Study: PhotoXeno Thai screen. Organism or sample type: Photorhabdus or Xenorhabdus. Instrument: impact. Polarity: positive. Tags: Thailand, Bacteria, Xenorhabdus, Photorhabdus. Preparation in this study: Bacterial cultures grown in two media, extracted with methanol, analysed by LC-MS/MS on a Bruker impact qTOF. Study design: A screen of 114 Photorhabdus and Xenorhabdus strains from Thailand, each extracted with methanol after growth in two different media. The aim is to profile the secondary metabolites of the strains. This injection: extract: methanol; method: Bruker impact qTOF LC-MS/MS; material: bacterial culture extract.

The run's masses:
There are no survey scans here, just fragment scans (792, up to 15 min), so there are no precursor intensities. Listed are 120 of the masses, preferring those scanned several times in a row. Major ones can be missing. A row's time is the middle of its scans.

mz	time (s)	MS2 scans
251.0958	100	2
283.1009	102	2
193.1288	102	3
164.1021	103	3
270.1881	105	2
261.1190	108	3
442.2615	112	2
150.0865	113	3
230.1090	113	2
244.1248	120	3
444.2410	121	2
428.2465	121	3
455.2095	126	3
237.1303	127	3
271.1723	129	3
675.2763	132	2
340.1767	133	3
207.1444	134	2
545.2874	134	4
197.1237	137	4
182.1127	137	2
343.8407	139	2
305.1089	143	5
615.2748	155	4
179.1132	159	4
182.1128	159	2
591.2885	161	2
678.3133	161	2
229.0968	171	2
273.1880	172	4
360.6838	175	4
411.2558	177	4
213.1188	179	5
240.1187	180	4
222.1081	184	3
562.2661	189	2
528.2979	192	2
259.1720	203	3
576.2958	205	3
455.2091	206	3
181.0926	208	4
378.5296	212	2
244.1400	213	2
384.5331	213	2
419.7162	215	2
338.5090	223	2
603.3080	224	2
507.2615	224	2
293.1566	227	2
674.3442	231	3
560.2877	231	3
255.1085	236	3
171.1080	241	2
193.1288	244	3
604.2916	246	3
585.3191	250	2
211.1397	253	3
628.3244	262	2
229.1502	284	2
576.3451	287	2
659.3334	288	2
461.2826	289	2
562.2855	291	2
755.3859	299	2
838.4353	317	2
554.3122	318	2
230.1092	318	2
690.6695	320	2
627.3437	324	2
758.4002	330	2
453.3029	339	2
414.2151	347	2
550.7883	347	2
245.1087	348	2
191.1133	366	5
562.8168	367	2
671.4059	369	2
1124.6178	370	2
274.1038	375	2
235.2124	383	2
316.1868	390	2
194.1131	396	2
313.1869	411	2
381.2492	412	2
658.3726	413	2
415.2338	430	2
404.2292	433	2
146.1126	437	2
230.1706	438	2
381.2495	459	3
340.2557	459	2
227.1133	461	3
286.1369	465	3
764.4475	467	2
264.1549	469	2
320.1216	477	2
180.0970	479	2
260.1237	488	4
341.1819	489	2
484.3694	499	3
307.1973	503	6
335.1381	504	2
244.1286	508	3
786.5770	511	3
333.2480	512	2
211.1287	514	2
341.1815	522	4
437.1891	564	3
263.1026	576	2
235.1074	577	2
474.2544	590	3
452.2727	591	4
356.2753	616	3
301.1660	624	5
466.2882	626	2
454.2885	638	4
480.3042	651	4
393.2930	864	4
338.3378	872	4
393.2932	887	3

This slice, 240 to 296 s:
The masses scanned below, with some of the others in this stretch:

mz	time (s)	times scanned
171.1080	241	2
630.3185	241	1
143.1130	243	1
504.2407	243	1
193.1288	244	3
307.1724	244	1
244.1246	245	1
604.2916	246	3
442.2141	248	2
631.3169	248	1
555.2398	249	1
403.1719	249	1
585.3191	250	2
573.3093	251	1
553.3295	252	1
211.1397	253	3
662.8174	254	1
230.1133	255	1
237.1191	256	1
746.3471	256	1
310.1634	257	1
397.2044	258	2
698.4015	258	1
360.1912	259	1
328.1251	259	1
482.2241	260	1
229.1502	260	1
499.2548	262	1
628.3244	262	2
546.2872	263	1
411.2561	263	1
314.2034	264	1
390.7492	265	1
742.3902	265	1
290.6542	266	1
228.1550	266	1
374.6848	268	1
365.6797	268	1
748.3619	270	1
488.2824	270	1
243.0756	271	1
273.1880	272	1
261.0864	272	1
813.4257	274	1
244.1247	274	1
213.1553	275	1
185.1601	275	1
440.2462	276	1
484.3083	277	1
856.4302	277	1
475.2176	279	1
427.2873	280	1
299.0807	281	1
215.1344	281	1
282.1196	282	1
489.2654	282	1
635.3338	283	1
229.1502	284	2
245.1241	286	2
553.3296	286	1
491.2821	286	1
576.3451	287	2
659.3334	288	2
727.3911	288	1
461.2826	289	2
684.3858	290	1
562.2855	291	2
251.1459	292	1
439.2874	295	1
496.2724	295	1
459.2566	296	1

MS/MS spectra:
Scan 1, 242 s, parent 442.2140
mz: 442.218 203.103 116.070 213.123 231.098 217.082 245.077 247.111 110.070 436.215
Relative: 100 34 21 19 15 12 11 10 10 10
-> By mass alone: 116.070 C5H10NO2+. Formula candidates: C24H32N3O3S+, score 0.15.

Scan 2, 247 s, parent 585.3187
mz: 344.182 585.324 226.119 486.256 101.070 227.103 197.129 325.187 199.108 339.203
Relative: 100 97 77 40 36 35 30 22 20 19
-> Ion C26H45N6O9+, likely [M+H]+ of C26H44N6O9; structure open. This scan alone may not settle the call.
Ranked candidates for C26H44N6O9 [M+H]+:
  CC(C)CC(NC(=O)C(CCC(N)=O)NC(=O)C1CCCN1C(=O)C(N)C(C)C)C(=O)NC(CCC(=O)O)C(=O)O, p=21%
  something else, p=79%
Peak assignments:
  101.070 C4H9N2O+
  197.129 C10H17N2O2+
  199.108 C9H15N2O3+
  486.256 C21H36N5O8+ (C5H9NO lost)
  585.324 precursor

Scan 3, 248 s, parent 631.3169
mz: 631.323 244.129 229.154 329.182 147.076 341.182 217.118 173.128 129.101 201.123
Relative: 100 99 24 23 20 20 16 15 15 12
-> Formula candidates: C33H47N2O10+, score 0.12.

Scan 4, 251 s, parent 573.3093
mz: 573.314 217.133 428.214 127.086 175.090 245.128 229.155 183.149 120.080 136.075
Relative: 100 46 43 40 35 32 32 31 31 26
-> Ion C27H41N8O6+, likely [M+H]+ of C27H40N8O6; structure open. Class: Polypeptides. This scan alone may not settle the call.
Peak assignments:
  127.086 C6H11N2O+
  136.075 C8H10NO+
  183.149 C10H19N2O+
  217.133 C13H17N2O+
  573.314 precursor

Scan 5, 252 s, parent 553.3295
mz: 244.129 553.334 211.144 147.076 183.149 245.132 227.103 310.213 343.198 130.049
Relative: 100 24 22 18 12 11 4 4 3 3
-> [M+H]+ of C26H44N6O7; a weak lead is CC(C)CC(N)C(=O)N1CCCC1C(=O)NC(C(=O)N1CCCC1C(=O)NC(CCC(N)=O)C(=O)O)C(C)C or something close to it.
Peak assignments:
  147.076 C5H11N2O3+
  183.149 C10H19N2O+
  211.144 C11H19N2O2+
  553.334 precursor

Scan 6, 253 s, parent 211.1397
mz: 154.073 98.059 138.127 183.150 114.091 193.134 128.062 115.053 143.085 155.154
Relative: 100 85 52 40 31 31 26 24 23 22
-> By mass alone: 155.154 C9H19N2+.

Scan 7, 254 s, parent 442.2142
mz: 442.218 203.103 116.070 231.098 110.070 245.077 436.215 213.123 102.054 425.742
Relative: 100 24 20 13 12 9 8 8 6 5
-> By mass alone: 116.070 C5H10NO2+, 102.054 C4H8NO2+. Formula candidates: C24H32N3O3S+, score 0.14.

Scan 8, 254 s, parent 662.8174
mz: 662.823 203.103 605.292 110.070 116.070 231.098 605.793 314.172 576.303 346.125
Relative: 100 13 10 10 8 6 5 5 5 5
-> By mass alone: 116.070 C5H10NO2+.

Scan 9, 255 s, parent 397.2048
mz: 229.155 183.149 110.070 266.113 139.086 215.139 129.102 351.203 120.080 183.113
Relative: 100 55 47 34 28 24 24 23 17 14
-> Ion C18H29N4O6+, likely [M+H]+ of C18H28N4O6; structure open.
Peak assignments:
  110.070 C5H8N3+
  129.102 C6H13N2O+
  139.086 C7H11N2O+
  183.113 C9H15N2O2+
  183.149 C10H19N2O+
  351.203 C17H27N4O4+ (CH2O2 lost)

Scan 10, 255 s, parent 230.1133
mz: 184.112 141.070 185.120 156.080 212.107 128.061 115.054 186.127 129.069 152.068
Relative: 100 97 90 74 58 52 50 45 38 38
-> Ion C14H16NO2+, likely [M+H]+ of C14H15NO2; structure open.
Peak assignments:
  115.054 C9H7+
  129.069 C10H9+
  141.070 C11H9+ (C3H7NO2 lost)
  152.068 C8H10NO2+ (C6H6 lost)
  156.080 C11H10N+ (C3H6O2 lost)
  184.112 C13H14N+ (CH2O2 lost)
  186.127 C13H16N+ (CO2 lost)
  212.107 C14H14NO+ (H2O lost)

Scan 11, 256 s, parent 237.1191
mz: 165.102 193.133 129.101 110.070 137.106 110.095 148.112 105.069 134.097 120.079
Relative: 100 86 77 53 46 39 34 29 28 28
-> Formula candidates: C12H17N2O3+, score 0.09.

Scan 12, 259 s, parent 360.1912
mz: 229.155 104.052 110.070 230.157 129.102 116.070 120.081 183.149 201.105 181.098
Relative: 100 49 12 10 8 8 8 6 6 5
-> Ion C16H30N3O4S+, likely [M+H]+ of C16H29N3O4S; structure open.
Ranked candidates for C16H29N3O4S [M+H]+:
  Met-Pro-Ile, CCC(C)C(NC(=O)C1CCCN1C(=O)C(N)CCSC)C(=O)O, p=26%
  Met-Pro-Leu, CSCCC(N)C(=O)N1CCCC1C(=O)NC(CC(C)C)C(=O)O, p=21%
  something else, p=53%
Peak assignments:
  104.052 C4H10NS+
  110.070 C5H8N3+
  116.070 C5H10NO2+
  129.102 C6H13N2O+
  183.149 C10H19N2O+
  201.105 C9H17N2OS+
  229.155 C11H21N2O3+

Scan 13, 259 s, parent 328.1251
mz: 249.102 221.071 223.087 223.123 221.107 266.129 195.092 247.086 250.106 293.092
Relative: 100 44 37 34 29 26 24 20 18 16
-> Not annotated.

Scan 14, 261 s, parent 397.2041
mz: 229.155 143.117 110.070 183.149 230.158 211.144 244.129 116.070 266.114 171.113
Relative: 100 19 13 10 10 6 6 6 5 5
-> Ion C18H29N4O6+, likely [M+H]+ of C18H28N4O6; structure open.
Peak assignments:
  110.070 C5H8N3+
  116.070 C5H10NO2+
  143.117 C7H15N2O+
  171.113 C8H15N2O2+
  183.149 C10H19N2O+
  211.144 C11H19N2O2+

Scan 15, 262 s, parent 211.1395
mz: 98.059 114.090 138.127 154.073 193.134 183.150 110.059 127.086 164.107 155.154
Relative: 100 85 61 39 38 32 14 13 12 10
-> By mass alone: 155.154 C9H19N2+.

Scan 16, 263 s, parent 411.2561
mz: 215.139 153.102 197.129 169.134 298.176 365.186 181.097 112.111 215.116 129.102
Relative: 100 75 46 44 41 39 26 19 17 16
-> Ion C20H35N4O5+, likely [M+H]+ of C20H34N4O5; structure open.
Peak assignments:
  112.111 C7H14N+
  129.102 C6H13N2O+
  153.102 C8H13N2O+
  169.134 C9H17N2O+
  181.097 C9H13N2O2+
  197.129 C10H17N2O2+
  215.116 C13H15N2O+
  215.139 C10H19N2O3+

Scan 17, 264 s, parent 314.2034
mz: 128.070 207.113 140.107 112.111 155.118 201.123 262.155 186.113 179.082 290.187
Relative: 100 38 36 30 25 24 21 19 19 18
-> The ion is C15H28N3O4+. Class: Carboxylic acids and derivatives. This scan alone may not settle the call.
Peak assignments:
  112.111 C7H14N+
  128.070 C6H10NO2+
  140.107 C8H14NO+
  155.118 C8H15N2O+
  186.113 C9H16NO3+
  201.123 C9H17N2O3+
  262.155 C14H20N3O2+

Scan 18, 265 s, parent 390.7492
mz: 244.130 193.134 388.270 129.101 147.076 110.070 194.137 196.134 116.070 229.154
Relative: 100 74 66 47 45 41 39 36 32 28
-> By mass alone: 116.070 C5H10NO2+.

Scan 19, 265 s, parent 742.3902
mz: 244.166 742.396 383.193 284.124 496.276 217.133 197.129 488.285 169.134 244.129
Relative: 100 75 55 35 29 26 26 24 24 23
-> Ion C33H56N7O12+, likely [M+H]+ of C33H55N7O12; structure open. This scan alone may not settle the call.
Ranked candidates for C33H55N7O12 [M+H]+:
  CCC(C)C(NC(=O)C(CCC(=O)O)NC(=O)CNC(=O)C1CCCN1C(=O)C(N)C(C)C)C(=O)NC(C(=O)NC(CCC(=O)O)C(=O)O)C(C)C, p=44%
  something else, p=56%
Peak assignments:
  169.134 C9H17N2O+
  197.129 C10H17N2O2+
  217.133 C13H17N2O+
  742.396 precursor

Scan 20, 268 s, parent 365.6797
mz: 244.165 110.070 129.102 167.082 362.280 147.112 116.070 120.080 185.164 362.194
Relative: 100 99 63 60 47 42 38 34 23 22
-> By mass alone: 116.070 C5H10NO2+.

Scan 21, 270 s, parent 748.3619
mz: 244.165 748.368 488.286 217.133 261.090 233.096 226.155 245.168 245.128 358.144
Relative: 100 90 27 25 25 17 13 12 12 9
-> [M+H]+ of C35H53N7O9S; probably CSCCC(NC(=O)C(N)CCC(=O)O)C(=O)N1CCCC1C(=O)NC(Cc1ccccc1)C(=O)N1CCCC1C(=O)NC(CCCCN)C(=O)O or a near isomer. Class: Polypeptides.

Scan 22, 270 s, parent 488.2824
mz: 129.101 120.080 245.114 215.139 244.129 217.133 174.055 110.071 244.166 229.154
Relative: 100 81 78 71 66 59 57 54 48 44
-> No confident match or formula.

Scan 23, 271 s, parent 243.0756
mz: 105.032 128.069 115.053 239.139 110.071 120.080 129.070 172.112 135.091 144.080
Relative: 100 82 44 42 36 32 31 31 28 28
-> Formula candidates: C13H11N2O3+, score 0.36.

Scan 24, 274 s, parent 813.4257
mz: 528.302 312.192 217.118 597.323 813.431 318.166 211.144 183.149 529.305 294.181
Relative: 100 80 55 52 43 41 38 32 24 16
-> Ion C36H61N8O13+, likely [M+H]+ of C36H60N8O13; structure open.
Peak assignments:
  183.149 C10H19N2O+
  211.144 C11H19N2O2+
  813.431 precursor

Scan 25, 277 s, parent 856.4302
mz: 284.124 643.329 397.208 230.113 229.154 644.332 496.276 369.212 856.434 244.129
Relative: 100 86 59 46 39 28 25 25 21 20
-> Ion C37H62N9O14+, likely [M+H]+ of C37H61N9O14; structure open. Class: Carboxylic acids and derivatives.
Ranked candidates for C37H61N9O14 [M+H]+:
  CCC(C)C(NC(=O)C(CCC(=O)O)NC(=O)CNC(=O)C1CCCN1C(=O)C(NC(=O)C(N)CC(N)=O)C(C)C)C(=O)NC(C(=O)NC(CCC(=O)O)C(=O)O)C(C)C (in silico), p=7%
  CC(C)CC(NC(=O)C(CCC(=O)O)NC(=O)CNC(=O)C1CCCN1C(=O)C(NC(=O)C(N)CC(N)=O)C(C)C)C(=O)NC(C(=O)NC(CCC(=O)O)C(=O)O)C(C)C (in silico), p=4%
  something else, p=89%
Peak assignments:
  229.154 C11H21N2O3+
  856.434 precursor

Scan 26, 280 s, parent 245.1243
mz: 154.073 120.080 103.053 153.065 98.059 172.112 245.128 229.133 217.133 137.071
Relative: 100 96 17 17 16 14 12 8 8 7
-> [M+H]+ of C14H16N2O2; probably cyclo(L-Phe-D-Pro), O=C1NC(Cc2ccccc2)C(=O)N2CCCC12 or a near isomer. Class: Carboxylic acids and derivatives.
Peak assignments:
  98.059 C5H8NO+
  103.053 C8H7+
  137.071 C7H9N2O+
  153.065 C7H9N2O2+ (C7H8 lost)
  172.112 C12H14N+ (C2H3NO2 lost)
  217.133 C13H17N2O+ (CO lost)
  245.128 precursor

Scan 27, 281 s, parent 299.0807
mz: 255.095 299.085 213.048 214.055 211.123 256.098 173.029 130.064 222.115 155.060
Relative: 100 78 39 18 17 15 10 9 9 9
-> Best ion formula, uncertain: C16H15N2O2S+.
Peak assignments:
  130.064 C9H8N+
  155.060 C10H7N2+
  211.123 C14H15N2+ (C2O2S lost)
  213.048 C12H9N2S+ (C4H6O2 lost)
  255.095 C15H15N2S+ (CO2 lost)
  299.085 precursor

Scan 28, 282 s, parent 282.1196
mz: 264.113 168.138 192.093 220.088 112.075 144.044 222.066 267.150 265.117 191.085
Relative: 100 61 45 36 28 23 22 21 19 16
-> Reads as calcium adduct ion (CaC13H24NOS+).

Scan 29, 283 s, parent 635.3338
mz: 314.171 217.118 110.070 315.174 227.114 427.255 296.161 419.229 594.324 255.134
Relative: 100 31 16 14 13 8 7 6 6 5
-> Ion C30H47N6O9+, likely [M+H]+ of C30H46N6O9; structure open.
Ranked candidates for C30H46N6O9 [M+H]+:
  CC(C)CC(NC(=O)C1CCCN1C(=O)C1CCC(=O)N1)C(=O)N1CCCC1C(=O)N1CCCC1C(=O)NC(C(=O)O)C(C)O (in silico), p=13%
  CCC(C)C(NC(=O)C1CCCN1C(=O)C1CCC(=O)N1)C(=O)N1CCCC1C(=O)N1CCCC1C(=O)NC(C(=O)O)C(C)O (in silico), p=3%
  something else, p=84%
Peak assignments:
  110.070 C5H8N3+

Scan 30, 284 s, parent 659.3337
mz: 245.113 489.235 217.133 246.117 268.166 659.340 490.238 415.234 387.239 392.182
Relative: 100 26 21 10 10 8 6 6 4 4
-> [M+H]+ of C32H46N6O9; probably CC(NC(=O)C(N)C(C)C)C(=O)N1CCCC1C(=O)NC(Cc1ccccc1)C(=O)N1CCCC1C(=O)NC(CCC(=O)O)C(=O)O or a near isomer. Class: Carboxylic acids and derivatives.
Peak assignments:
  217.133 C13H17N2O+
  659.340 precursor

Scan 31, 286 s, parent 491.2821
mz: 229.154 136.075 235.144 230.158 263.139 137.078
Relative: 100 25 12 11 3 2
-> [M+H]+ of C25H38N4O6; a weak lead is tyrosyl-l-valyl-l-prolyl-l-leucine, CC(C)CC(NC(=O)C1CCCN1C(=O)C(NC(=O)C(N)Cc1ccc(O)cc1)C(C)C)C(=O)O or something close to it. Class: Carboxylic acids and derivatives.
Ranked candidates for C25H38N4O6 [M+H]+:
  tyrosyl-l-valyl-l-prolyl-l-leucine, CC(C)CC(NC(=O)C1CCCN1C(=O)C(NC(=O)C(N)Cc1ccc(O)cc1)C(C)C)C(=O)O, p=42%
  CCC(C)C(NC(=O)C1CCCN1C(=O)C(NC(=O)C(N)Cc1ccc(O)cc1)C(C)C)C(=O)O (in silico), p=9%
  something else, p=49%
Peak assignments:
  136.075 C8H10NO+
  229.154 C11H21N2O3+

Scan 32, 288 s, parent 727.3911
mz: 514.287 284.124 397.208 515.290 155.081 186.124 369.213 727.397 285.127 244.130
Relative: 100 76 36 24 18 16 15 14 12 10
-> Best ion formula, uncertain: C32H55N8O11+.
Peak assignments:
  155.081 C7H11N2O2+
  727.397 precursor

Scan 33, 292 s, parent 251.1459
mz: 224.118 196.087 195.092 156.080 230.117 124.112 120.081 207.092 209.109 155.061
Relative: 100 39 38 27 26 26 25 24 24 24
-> No confident match or formula.

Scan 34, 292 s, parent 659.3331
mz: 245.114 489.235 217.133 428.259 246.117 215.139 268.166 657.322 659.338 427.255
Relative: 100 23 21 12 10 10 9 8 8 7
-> [M+H]+ of C32H46N6O9; probably CC(NC(=O)C(N)C(C)C)C(=O)N1CCCC1C(=O)NC(Cc1ccccc1)C(=O)N1CCCC1C(=O)NC(CCC(=O)O)C(=O)O or a near isomer. Class: Carboxylic acids and derivatives.
Peak assignments:
  215.139 C10H19N2O3+
  217.133 C13H17N2O+
  659.338 precursor

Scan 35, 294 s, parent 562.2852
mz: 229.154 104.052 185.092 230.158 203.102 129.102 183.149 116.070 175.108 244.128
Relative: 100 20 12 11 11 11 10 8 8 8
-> Ion C24H44N5O8S+, likely [M+H]+ of C24H43N5O8S; structure open.
Peak assignments:
  104.052 C4H10NS+
  116.070 C5H10NO2+
  129.102 C6H13N2O+
  175.108 C7H15N2O3+
  183.149 C10H19N2O+
  185.092 C8H13N2O3+
  203.102 C8H15N2O4+
  229.154 C11H21N2O3+
  244.128 C10H18N3O4+

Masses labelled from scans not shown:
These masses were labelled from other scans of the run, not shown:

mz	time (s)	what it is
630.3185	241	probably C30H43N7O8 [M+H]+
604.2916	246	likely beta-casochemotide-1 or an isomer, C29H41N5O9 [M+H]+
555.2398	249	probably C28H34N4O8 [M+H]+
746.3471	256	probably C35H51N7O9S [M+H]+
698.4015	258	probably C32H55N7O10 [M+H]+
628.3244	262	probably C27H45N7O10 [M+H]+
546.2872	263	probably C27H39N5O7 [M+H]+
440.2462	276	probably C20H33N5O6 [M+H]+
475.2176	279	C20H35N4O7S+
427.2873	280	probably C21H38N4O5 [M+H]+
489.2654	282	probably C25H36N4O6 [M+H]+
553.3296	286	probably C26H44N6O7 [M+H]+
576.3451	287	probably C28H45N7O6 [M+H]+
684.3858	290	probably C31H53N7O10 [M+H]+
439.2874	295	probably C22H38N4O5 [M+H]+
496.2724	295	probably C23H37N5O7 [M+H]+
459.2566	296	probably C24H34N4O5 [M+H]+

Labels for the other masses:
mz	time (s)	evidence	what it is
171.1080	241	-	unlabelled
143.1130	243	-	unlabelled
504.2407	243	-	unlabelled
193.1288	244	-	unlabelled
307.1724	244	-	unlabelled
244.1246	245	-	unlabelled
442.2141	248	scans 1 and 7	unlabelled
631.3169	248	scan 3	unlabelled
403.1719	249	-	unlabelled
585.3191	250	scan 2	probably C26H44N6O9 [M+H]+
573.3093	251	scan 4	probably C27H40N8O6 [M+H]+
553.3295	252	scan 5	tentatively CC(C)CC(N)C(=O)N1CCCC1C(=O)NC(C(=O)N1CCCC1C(=O)NC(CCC(N)=O)C(=O)O)C(C)C or an isomer, C26H44N6O7 [M+H]+
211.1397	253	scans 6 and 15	unlabelled
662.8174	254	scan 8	unlabelled
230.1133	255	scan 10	probably C14H15NO2 [M+H]+
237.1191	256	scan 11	unlabelled
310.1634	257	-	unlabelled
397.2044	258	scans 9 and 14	probably C18H28N4O6 [M+H]+
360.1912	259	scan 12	probably C16H29N3O4S [M+H]+
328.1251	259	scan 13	unlabelled
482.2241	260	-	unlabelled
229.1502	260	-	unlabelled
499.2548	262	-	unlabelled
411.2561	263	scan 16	probably C20H34N4O5 [M+H]+
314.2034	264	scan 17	probably C15H28N3O4+
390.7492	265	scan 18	unlabelled
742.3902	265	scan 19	probably C33H55N7O12 [M+H]+
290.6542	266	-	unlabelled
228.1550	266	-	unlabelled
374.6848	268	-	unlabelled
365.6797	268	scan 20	unlabelled
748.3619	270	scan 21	likely CSCCC(NC(=O)C(N)CCC(=O)O)C(=O)N1CCCC1C(=O)NC(Cc1ccccc1)C(=O)N1CCCC1C(=O)NC(CCCCN)C(=O)O or an isomer, C35H53N7O9S [M+H]+
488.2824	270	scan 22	unlabelled
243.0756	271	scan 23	unlabelled
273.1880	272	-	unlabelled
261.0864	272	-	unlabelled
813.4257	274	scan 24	probably C36H60N8O13 [M+H]+
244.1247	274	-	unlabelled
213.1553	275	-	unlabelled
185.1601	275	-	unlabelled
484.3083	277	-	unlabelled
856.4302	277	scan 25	probably C37H61N9O14 [M+H]+
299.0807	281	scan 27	tentatively C16H15N2O2S+
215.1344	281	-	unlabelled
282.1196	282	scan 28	probably a calcium adduct ion
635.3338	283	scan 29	probably C30H46N6O9 [M+H]+
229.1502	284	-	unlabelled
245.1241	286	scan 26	likely cyclo(L-Phe-D-Pro) or an isomer, C14H16N2O2 [M+H]+
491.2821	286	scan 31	tentatively tyrosyl-l-valyl-l-prolyl-l-leucine or an isomer, C25H38N4O6 [M+H]+
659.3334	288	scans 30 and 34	likely CC(NC(=O)C(N)C(C)C)C(=O)N1CCCC1C(=O)NC(Cc1ccccc1)C(=O)N1CCCC1C(=O)NC(CCC(=O)O)C(=O)O or an isomer, C32H46N6O9 [M+H]+
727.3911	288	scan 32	tentatively C32H55N8O11+
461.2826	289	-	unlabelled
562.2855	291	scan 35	probably C24H43N5O8S [M+H]+
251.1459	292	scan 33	unlabelled